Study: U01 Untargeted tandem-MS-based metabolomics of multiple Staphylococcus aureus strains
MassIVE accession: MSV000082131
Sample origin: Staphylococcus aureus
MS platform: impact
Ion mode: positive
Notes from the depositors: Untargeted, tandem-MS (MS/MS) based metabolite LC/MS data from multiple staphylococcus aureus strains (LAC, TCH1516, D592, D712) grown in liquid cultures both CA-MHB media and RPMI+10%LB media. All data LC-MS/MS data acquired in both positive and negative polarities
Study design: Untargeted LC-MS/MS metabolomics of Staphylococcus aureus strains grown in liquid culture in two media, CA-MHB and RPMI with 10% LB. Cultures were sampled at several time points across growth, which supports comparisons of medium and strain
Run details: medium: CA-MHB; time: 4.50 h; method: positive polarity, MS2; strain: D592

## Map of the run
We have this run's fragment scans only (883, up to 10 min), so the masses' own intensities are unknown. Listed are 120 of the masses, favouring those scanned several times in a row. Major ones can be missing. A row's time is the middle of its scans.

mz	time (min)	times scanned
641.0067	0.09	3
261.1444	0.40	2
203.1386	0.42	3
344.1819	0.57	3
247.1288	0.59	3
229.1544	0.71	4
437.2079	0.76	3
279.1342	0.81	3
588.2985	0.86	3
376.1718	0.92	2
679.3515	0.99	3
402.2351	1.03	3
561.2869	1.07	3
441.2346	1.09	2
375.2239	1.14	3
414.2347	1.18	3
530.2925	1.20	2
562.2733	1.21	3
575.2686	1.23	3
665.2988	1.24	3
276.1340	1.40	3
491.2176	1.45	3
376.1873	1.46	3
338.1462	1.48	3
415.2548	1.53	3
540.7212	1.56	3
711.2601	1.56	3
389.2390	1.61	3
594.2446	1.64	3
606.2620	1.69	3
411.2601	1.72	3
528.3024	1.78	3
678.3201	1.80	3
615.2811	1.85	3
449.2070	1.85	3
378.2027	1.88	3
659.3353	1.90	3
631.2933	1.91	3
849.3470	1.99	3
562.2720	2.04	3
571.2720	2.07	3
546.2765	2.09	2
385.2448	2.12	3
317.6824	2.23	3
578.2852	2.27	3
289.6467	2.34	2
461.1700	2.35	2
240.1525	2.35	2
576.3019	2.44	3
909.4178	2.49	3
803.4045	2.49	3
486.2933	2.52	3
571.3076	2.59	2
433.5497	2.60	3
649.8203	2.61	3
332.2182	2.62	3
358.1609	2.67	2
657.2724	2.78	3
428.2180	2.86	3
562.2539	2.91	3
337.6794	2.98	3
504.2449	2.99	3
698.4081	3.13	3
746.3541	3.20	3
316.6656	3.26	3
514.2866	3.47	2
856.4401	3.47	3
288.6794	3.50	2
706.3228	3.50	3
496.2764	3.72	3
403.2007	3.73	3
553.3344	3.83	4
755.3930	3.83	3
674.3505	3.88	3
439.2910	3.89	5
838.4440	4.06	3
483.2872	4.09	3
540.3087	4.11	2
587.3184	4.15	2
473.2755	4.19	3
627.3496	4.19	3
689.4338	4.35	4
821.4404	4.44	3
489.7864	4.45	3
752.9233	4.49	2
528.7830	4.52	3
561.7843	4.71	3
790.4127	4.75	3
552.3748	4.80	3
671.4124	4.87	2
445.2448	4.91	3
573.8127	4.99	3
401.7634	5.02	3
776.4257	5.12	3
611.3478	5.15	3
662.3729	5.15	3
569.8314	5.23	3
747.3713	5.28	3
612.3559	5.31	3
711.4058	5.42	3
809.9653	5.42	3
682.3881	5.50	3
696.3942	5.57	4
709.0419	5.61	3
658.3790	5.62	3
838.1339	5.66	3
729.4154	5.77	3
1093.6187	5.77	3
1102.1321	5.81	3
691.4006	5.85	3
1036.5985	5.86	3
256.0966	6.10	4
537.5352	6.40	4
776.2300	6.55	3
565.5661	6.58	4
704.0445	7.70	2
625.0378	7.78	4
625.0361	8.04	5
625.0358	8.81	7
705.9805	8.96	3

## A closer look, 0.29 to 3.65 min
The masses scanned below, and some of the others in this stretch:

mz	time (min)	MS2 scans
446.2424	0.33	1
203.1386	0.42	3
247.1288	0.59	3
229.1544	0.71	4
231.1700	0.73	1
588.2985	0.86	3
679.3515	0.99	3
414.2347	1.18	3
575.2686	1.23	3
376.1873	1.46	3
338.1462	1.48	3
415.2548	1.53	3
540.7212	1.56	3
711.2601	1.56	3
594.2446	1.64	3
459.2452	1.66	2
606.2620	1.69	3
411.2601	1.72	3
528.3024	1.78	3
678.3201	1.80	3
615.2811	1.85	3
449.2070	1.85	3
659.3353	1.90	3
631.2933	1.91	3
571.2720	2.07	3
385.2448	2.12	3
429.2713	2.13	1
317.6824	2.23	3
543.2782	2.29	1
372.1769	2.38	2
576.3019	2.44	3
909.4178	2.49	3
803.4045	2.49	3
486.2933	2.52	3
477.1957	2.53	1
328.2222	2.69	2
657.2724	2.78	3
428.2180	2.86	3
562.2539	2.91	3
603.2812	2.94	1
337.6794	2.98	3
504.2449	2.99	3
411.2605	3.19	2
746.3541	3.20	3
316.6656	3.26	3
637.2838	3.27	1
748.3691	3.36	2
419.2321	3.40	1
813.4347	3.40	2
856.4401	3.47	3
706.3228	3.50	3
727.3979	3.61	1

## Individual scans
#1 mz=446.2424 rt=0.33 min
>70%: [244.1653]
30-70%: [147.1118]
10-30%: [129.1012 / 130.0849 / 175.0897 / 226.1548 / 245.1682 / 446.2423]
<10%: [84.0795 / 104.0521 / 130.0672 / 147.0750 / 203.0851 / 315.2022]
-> Likely formula C19H35N5O5S ([M+H]+, ion C19H36N5O5S+). Estimated probability 0.99. Class: Polypeptides.
Ranked candidates for C19H35N5O5S [M+H]+: 21% CSCCC(N)C(=O)NC(C)C(=O)N1CCCC1C(=O)NC(CCCCN)C(=O)O (in silico); 79% something else

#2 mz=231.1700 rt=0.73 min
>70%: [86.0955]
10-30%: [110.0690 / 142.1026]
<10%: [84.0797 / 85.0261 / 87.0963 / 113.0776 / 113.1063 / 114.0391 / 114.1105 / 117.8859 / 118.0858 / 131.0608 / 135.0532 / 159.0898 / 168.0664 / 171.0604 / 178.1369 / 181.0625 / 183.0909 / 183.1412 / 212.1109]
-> Likely formula C11H22N2O3 ([M+H]+, ion C11H23N2O3+). Estimated probability 0.92. Class: Carboxylic acids and derivatives.

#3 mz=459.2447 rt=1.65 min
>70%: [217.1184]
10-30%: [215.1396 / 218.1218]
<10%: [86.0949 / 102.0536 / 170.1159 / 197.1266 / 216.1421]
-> Composition C20H35N4O8+; not identified further. Estimated probability 0.93.

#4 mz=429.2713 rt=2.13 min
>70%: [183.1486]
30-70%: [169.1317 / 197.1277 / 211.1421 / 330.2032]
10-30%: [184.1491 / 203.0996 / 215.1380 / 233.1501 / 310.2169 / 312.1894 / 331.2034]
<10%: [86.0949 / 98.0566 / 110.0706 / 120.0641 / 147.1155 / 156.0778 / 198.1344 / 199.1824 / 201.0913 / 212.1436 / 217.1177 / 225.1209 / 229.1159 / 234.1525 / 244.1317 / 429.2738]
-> Composition C20H37N4O6+; not identified further. Estimated probability 1.00.

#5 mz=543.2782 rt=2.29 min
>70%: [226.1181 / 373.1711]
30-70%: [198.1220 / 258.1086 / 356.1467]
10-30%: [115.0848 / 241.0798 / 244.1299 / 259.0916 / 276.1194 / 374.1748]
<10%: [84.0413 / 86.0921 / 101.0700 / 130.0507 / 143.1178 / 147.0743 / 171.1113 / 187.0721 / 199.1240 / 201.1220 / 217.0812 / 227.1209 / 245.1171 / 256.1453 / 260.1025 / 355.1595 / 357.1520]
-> Likely formula C23H38N6O9 ([M+H]+, ion C23H39N6O9+). Estimated probability 0.94.

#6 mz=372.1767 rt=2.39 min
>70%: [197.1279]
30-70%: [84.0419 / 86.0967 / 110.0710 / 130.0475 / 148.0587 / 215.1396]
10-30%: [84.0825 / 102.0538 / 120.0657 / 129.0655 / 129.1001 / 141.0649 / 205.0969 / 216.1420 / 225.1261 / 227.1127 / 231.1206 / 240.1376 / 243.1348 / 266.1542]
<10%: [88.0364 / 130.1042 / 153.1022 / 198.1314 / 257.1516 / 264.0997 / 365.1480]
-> Composition C16H26N3O7+; not identified further. Estimated probability 0.94.
Ranked candidates: 12% Glu-Leu-Glu, CC(C)CC(NC(=O)C(N)CCC(=O)O)C(=O)NC(CCC(=O)O)C(=O)O as [M+H-H2O]+; 4% CC(C)CC(NC(=O)C1CCC(=O)N1)C(=O)NC(CCC(=O)O)C(=O)O as [M+H]+ (in silico); 3% CCC(C)C(NC(=O)C1CCC(=O)N1)C(=O)NC(CCC(=O)O)C(=O)O as [M+H]+ (in silico); 81% something else

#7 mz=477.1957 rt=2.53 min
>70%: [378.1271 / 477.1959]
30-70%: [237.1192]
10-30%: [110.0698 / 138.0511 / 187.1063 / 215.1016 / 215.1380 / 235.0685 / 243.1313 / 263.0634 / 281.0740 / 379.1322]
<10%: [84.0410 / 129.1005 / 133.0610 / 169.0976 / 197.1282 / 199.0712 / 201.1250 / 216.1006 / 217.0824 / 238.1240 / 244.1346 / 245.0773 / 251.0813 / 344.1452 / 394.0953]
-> Likely formula C20H30N4O8 ([M+Na]+, ion C20H30N4NaO8+). Estimated probability 0.92. Class: Polypeptides.
Ranked candidates for C20H30N4O8 [M+Na]+: 21% CC(C)C(NC(=O)C1CCCN1C(=O)C(CCC(=O)O)NC(=O)C1CCC(=O)N1)C(=O)O (in silico); 79% something else

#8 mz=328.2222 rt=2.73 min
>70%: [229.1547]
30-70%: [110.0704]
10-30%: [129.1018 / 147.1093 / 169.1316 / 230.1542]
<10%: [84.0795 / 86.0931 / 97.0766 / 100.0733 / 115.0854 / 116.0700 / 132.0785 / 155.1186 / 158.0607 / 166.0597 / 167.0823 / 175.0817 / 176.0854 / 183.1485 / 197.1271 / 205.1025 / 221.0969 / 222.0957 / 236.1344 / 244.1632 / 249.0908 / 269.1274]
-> Likely formula C16H29N3O4 ([M+H]+, ion C16H30N3O4+). Estimated probability 0.97.
Ranked candidates for C16H29N3O4 [M+H]+: 19% Diprotin B, CC(C)CC(NC(=O)C1CCCN1C(=O)C(N)C(C)C)C(=O)O; 14% CCC(C)C(NC(=O)C1CCCN1C(=O)C(N)C(C)C)C(=O)O; 67% something else

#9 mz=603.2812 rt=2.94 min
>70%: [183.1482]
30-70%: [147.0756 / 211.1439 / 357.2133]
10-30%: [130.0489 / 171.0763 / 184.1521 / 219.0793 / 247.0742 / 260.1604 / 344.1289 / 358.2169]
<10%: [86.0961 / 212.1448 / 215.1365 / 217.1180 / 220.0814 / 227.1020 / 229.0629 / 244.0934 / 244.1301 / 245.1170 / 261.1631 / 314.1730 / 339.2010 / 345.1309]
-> Likely formula C25H42N6O9S ([M+H]+, ion C25H43N6O9S+). Estimated probability 0.97.
Ranked candidates for C25H42N6O9S [M+H]+: 7% CSCCC(NC(=O)C(N)CC(=O)O)C(=O)N1CCCC1C(=O)NC(CC(C)C)C(=O)NC(CCC(N)=O)C(=O)O (in silico); 4% CCC(C)C(NC(=O)C1CCCN1C(=O)C(CCSC)NC(=O)C(N)CC(=O)O)C(=O)NC(CCC(N)=O)C(=O)O (in silico); 89% something else

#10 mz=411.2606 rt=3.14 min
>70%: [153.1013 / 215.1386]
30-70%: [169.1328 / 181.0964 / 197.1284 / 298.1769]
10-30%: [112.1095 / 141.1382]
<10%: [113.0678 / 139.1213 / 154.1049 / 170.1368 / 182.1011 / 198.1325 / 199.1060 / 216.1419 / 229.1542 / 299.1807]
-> Likely formula C20H34N4O5 ([M+H]+, ion C20H35N4O5+). Estimated probability 0.87.

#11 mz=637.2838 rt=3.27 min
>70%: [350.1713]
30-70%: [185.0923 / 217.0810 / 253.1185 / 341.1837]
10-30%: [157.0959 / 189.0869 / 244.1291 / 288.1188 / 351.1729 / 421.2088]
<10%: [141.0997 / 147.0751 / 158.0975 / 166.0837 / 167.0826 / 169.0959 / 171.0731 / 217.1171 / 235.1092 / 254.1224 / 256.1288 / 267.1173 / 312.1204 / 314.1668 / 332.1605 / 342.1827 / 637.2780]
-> Likely formula C28H40N6O11 ([M+H]+, ion C28H41N6O11+). Estimated probability 0.94.
Ranked candidates for C28H40N6O11 [M+H]+: 10% CC(NC(=O)C(CC(=O)O)NC(=O)C(N)C(C)O)C(=O)N1CCCC1C(=O)NC(CO)C(=O)NC(Cc1ccccc1)C(=O)O (in silico); 90% something else

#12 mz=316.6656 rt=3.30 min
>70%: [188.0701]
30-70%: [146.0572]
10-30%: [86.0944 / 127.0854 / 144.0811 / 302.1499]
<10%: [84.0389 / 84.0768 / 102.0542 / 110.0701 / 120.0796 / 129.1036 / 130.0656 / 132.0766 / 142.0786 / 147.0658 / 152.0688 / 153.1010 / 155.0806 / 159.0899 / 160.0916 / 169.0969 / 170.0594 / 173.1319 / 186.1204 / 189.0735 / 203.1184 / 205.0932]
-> Fragments with one fitting formula: 102.0542 C4H8NO2+.

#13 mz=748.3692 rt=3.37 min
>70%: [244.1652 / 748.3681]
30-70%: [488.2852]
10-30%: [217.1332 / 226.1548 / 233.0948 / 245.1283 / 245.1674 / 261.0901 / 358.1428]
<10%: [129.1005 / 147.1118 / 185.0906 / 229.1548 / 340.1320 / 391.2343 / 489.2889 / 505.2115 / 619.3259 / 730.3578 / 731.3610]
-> Likely CSCCC(NC(=O)C(N)CCC(=O)O)C(=O)N1CCCC1C(=O)NC(Cc1ccccc1)C(=O)N1CCCC1C(=O)NC(CCCCN)C(=O)O or a close isomer (C35H53N7O9S, [M+H]+). Estimated probability 0.75.

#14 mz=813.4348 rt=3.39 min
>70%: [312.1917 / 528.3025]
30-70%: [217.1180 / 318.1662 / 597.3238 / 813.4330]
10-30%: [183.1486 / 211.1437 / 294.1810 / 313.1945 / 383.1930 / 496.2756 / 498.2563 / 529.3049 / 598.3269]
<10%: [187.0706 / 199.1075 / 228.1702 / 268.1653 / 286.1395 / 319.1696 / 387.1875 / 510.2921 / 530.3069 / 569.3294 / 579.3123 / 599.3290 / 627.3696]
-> Likely formula C36H60N8O13 ([M+H]+, ion C36H61N8O13+). Estimated probability 0.81.

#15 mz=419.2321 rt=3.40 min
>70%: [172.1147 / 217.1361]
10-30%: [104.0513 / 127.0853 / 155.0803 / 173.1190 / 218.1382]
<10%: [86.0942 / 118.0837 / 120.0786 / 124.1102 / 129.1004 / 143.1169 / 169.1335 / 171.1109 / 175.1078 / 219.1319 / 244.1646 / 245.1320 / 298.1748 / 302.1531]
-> Likely formula C18H34N4O5S ([M+H]+, ion C18H35N4O5S+). Estimated probability 0.95.
Ranked candidates for C18H34N4O5S [M+H]+: 7% CSCCC(N)C(=O)NC(CC(C)C)C(=O)NCC(=O)NC(C(=O)O)C(C)C (in silico); 5% CCC(C)C(NC(=O)C(N)CCSC)C(=O)NCC(=O)NC(C(=O)O)C(C)C (in silico); 88% something else

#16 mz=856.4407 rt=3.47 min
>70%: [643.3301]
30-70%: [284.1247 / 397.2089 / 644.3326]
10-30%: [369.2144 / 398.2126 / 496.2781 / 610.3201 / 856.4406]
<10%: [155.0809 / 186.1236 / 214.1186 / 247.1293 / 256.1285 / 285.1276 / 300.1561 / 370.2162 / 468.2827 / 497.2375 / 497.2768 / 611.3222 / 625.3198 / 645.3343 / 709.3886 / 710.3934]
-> Likely formula C37H61N9O14 ([M+H]+, ion C37H62N9O14+). Estimated probability 0.85.
Ranked candidates for C37H61N9O14 [M+H]+: 7% CCC(C)C(NC(=O)C(CCC(=O)O)NC(=O)CNC(=O)C1CCCN1C(=O)C(NC(=O)C(N)CC(N)=O)C(C)C)C(=O)NC(C(=O)NC(CCC(=O)O)C(=O)O)C(C)C (in silico); 4% CC(C)CC(NC(=O)C(CCC(=O)O)NC(=O)CNC(=O)C1CCCN1C(=O)C(NC(=O)C(N)CC(N)=O)C(C)C)C(=O)NC(C(=O)NC(CCC(=O)O)C(=O)O)C(C)C (in silico); 89% something else

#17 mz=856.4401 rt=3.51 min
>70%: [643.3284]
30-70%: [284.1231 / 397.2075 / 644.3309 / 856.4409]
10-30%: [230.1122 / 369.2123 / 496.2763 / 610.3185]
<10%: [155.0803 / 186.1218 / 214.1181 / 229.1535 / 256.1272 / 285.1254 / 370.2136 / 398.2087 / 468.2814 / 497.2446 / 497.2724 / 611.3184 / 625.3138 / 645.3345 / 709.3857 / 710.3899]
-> Likely formula C37H61N9O14 ([M+H]+, ion C37H62N9O14+). Estimated probability 0.85. Class: Carboxylic acids and derivatives.
Ranked candidates for C37H61N9O14 [M+H]+: 7% CCC(C)C(NC(=O)C(CCC(=O)O)NC(=O)CNC(=O)C1CCCN1C(=O)C(NC(=O)C(N)CC(N)=O)C(C)C)C(=O)NC(C(=O)NC(CCC(=O)O)C(=O)O)C(C)C (in silico); 4% CC(C)CC(NC(=O)C(CCC(=O)O)NC(=O)CNC(=O)C1CCCN1C(=O)C(NC(=O)C(N)CC(N)=O)C(C)C)C(=O)NC(C(=O)NC(CCC(=O)O)C(=O)O)C(C)C (in silico); 89% something else

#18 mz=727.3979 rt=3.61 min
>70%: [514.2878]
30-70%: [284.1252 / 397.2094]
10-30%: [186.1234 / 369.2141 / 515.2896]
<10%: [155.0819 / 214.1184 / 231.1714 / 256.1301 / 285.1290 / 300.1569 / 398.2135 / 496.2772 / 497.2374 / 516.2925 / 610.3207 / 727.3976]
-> Likely formula C32H54N8O11 ([M+H]+, ion C32H55N8O11+). Estimated probability 0.92. Class: Carboxylic acids and derivatives.
Ranked candidates for C32H54N8O11 [M+H]+: 8% CCC(C)C(NC(=O)C(CCC(=O)O)NC(=O)CNC(=O)C1CCCN1C(=O)C(NC(=O)C(N)CC(N)=O)C(C)C)C(=O)NC(C(=O)O)C(C)C (in silico); 3% CC(C)CC(NC(=O)C(CCC(=O)O)NC(=O)CNC(=O)C1CCCN1C(=O)C(NC(=O)C(N)CC(N)=O)C(C)C)C(=O)NC(C(=O)O)C(C)C (in silico); 89% something else

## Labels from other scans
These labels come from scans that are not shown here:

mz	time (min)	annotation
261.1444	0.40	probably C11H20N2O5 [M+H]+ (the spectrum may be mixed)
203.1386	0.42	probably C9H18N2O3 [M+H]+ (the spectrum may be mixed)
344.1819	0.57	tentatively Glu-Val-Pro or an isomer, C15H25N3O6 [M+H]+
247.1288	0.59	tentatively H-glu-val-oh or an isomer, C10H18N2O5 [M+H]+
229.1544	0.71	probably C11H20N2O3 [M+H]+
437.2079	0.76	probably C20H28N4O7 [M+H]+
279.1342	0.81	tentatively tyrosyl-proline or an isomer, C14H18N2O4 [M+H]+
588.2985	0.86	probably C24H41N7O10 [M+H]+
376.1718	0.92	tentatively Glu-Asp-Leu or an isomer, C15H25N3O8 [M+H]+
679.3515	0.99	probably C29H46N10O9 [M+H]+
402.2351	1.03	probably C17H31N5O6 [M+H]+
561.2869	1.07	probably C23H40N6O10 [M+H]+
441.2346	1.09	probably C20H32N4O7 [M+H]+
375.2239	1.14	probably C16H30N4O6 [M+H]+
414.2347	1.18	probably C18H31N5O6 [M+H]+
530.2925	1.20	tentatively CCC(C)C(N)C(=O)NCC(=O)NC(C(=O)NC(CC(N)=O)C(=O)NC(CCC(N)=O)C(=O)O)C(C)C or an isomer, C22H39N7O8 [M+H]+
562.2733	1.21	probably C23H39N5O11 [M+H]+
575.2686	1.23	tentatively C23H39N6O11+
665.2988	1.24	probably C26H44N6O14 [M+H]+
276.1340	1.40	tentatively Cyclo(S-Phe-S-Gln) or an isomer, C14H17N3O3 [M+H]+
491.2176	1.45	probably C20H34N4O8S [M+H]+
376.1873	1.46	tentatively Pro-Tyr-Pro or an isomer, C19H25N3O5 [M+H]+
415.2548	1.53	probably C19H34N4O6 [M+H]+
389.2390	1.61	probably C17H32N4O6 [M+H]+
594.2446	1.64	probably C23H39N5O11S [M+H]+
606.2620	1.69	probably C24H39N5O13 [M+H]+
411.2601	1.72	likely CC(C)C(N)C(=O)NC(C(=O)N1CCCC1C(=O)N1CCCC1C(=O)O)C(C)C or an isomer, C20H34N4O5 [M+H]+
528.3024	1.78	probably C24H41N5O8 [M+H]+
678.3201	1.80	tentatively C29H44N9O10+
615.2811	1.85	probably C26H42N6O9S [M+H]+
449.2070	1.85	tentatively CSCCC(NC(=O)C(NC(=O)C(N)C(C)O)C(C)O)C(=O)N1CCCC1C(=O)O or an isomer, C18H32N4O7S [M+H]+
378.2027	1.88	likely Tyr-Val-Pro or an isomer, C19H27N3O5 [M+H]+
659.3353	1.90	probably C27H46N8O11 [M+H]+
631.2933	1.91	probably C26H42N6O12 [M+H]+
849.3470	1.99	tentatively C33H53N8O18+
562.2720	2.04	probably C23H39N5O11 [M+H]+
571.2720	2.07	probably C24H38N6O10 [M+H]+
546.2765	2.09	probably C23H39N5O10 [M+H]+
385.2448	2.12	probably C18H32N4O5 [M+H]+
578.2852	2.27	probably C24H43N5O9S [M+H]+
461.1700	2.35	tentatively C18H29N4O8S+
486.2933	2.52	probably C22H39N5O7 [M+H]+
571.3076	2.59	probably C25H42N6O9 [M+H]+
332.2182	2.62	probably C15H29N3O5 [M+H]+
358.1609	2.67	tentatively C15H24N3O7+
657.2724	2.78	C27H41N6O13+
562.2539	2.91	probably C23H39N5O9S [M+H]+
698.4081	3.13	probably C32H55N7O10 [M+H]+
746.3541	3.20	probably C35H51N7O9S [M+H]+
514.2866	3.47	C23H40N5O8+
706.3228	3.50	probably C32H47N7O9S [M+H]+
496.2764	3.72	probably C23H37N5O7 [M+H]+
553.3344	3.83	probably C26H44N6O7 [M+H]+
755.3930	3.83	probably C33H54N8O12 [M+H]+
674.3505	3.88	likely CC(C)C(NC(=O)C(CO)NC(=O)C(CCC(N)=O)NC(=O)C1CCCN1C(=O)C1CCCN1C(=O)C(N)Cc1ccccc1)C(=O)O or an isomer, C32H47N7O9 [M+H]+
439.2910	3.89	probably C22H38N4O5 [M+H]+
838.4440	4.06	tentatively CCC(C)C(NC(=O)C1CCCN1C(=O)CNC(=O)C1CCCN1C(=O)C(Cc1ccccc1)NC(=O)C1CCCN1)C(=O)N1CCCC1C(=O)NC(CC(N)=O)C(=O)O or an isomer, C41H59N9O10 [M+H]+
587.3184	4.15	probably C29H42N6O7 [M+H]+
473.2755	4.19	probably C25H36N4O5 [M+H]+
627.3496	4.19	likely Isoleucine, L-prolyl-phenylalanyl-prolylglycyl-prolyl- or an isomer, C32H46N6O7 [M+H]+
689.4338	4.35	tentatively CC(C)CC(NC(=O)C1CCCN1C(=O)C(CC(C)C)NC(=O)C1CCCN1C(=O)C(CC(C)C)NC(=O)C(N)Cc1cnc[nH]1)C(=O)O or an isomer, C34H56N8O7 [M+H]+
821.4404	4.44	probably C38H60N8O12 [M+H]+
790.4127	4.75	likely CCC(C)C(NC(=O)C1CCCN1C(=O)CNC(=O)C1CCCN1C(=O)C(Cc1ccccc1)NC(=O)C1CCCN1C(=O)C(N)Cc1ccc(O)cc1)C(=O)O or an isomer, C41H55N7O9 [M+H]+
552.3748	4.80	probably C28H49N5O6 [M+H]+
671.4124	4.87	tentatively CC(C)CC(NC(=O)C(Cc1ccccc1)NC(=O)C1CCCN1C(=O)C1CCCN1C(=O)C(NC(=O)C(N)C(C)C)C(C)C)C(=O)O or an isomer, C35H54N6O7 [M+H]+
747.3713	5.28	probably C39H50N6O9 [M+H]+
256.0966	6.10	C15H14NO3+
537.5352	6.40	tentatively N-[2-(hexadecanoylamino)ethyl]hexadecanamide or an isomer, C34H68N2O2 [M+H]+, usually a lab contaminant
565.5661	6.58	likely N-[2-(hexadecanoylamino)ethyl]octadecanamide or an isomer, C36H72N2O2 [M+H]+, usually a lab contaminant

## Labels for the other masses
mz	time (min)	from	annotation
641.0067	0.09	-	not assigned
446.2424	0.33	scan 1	probably C19H35N5O5S [M+H]+
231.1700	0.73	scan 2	probably C11H22N2O3 [M+H]+
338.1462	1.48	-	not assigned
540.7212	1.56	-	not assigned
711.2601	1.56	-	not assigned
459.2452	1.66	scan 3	C20H35N4O8+
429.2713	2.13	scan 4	C20H37N4O6+
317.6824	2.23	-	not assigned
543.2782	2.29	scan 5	probably C23H38N6O9 [M+H]+
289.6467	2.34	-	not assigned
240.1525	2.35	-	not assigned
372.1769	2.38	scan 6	C16H26N3O7+
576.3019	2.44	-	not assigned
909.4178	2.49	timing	probably [2M+H]+ of the molecule that gives 477.1957 (C20H30N4O8)
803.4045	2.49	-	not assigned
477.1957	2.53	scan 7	probably C20H30N4O8 [M+Na]+
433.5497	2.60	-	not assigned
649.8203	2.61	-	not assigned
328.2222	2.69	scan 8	probably C16H29N3O4 [M+H]+
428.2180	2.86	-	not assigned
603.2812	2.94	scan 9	probably C25H42N6O9S [M+H]+
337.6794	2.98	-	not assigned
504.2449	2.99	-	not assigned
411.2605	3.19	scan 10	probably C20H34N4O5 [M+H]+
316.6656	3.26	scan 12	not assigned
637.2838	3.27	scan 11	probably C28H40N6O11 [M+H]+
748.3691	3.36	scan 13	likely CSCCC(NC(=O)C(N)CCC(=O)O)C(=O)N1CCCC1C(=O)NC(Cc1ccccc1)C(=O)N1CCCC1C(=O)NC(CCCCN)C(=O)O or an isomer, C35H53N7O9S [M+H]+
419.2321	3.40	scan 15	probably C18H34N4O5S [M+H]+
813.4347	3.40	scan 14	probably C36H60N8O13 [M+H]+
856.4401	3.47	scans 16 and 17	probably C37H61N9O14 [M+H]+
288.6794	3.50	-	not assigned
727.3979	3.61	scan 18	probably C32H54N8O11 [M+H]+
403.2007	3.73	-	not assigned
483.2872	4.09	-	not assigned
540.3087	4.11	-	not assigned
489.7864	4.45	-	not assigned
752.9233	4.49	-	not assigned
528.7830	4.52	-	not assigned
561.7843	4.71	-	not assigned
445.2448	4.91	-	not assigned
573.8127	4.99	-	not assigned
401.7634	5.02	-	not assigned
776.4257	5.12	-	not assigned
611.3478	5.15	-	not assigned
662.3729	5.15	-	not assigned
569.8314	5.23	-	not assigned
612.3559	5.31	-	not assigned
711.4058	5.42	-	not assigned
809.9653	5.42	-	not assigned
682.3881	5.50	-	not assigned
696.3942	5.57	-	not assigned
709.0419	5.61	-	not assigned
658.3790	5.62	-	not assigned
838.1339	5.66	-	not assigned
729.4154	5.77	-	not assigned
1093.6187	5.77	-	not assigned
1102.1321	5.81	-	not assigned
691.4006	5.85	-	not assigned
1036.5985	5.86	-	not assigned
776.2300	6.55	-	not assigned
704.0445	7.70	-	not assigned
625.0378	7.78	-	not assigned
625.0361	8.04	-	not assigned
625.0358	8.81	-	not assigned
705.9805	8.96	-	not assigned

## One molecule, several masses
- At 2.53 min, 2 masses probably come from one molecule, C20H30N4O8: 477.1957 [M+Na]+ and 909.4178 [2M+H]+.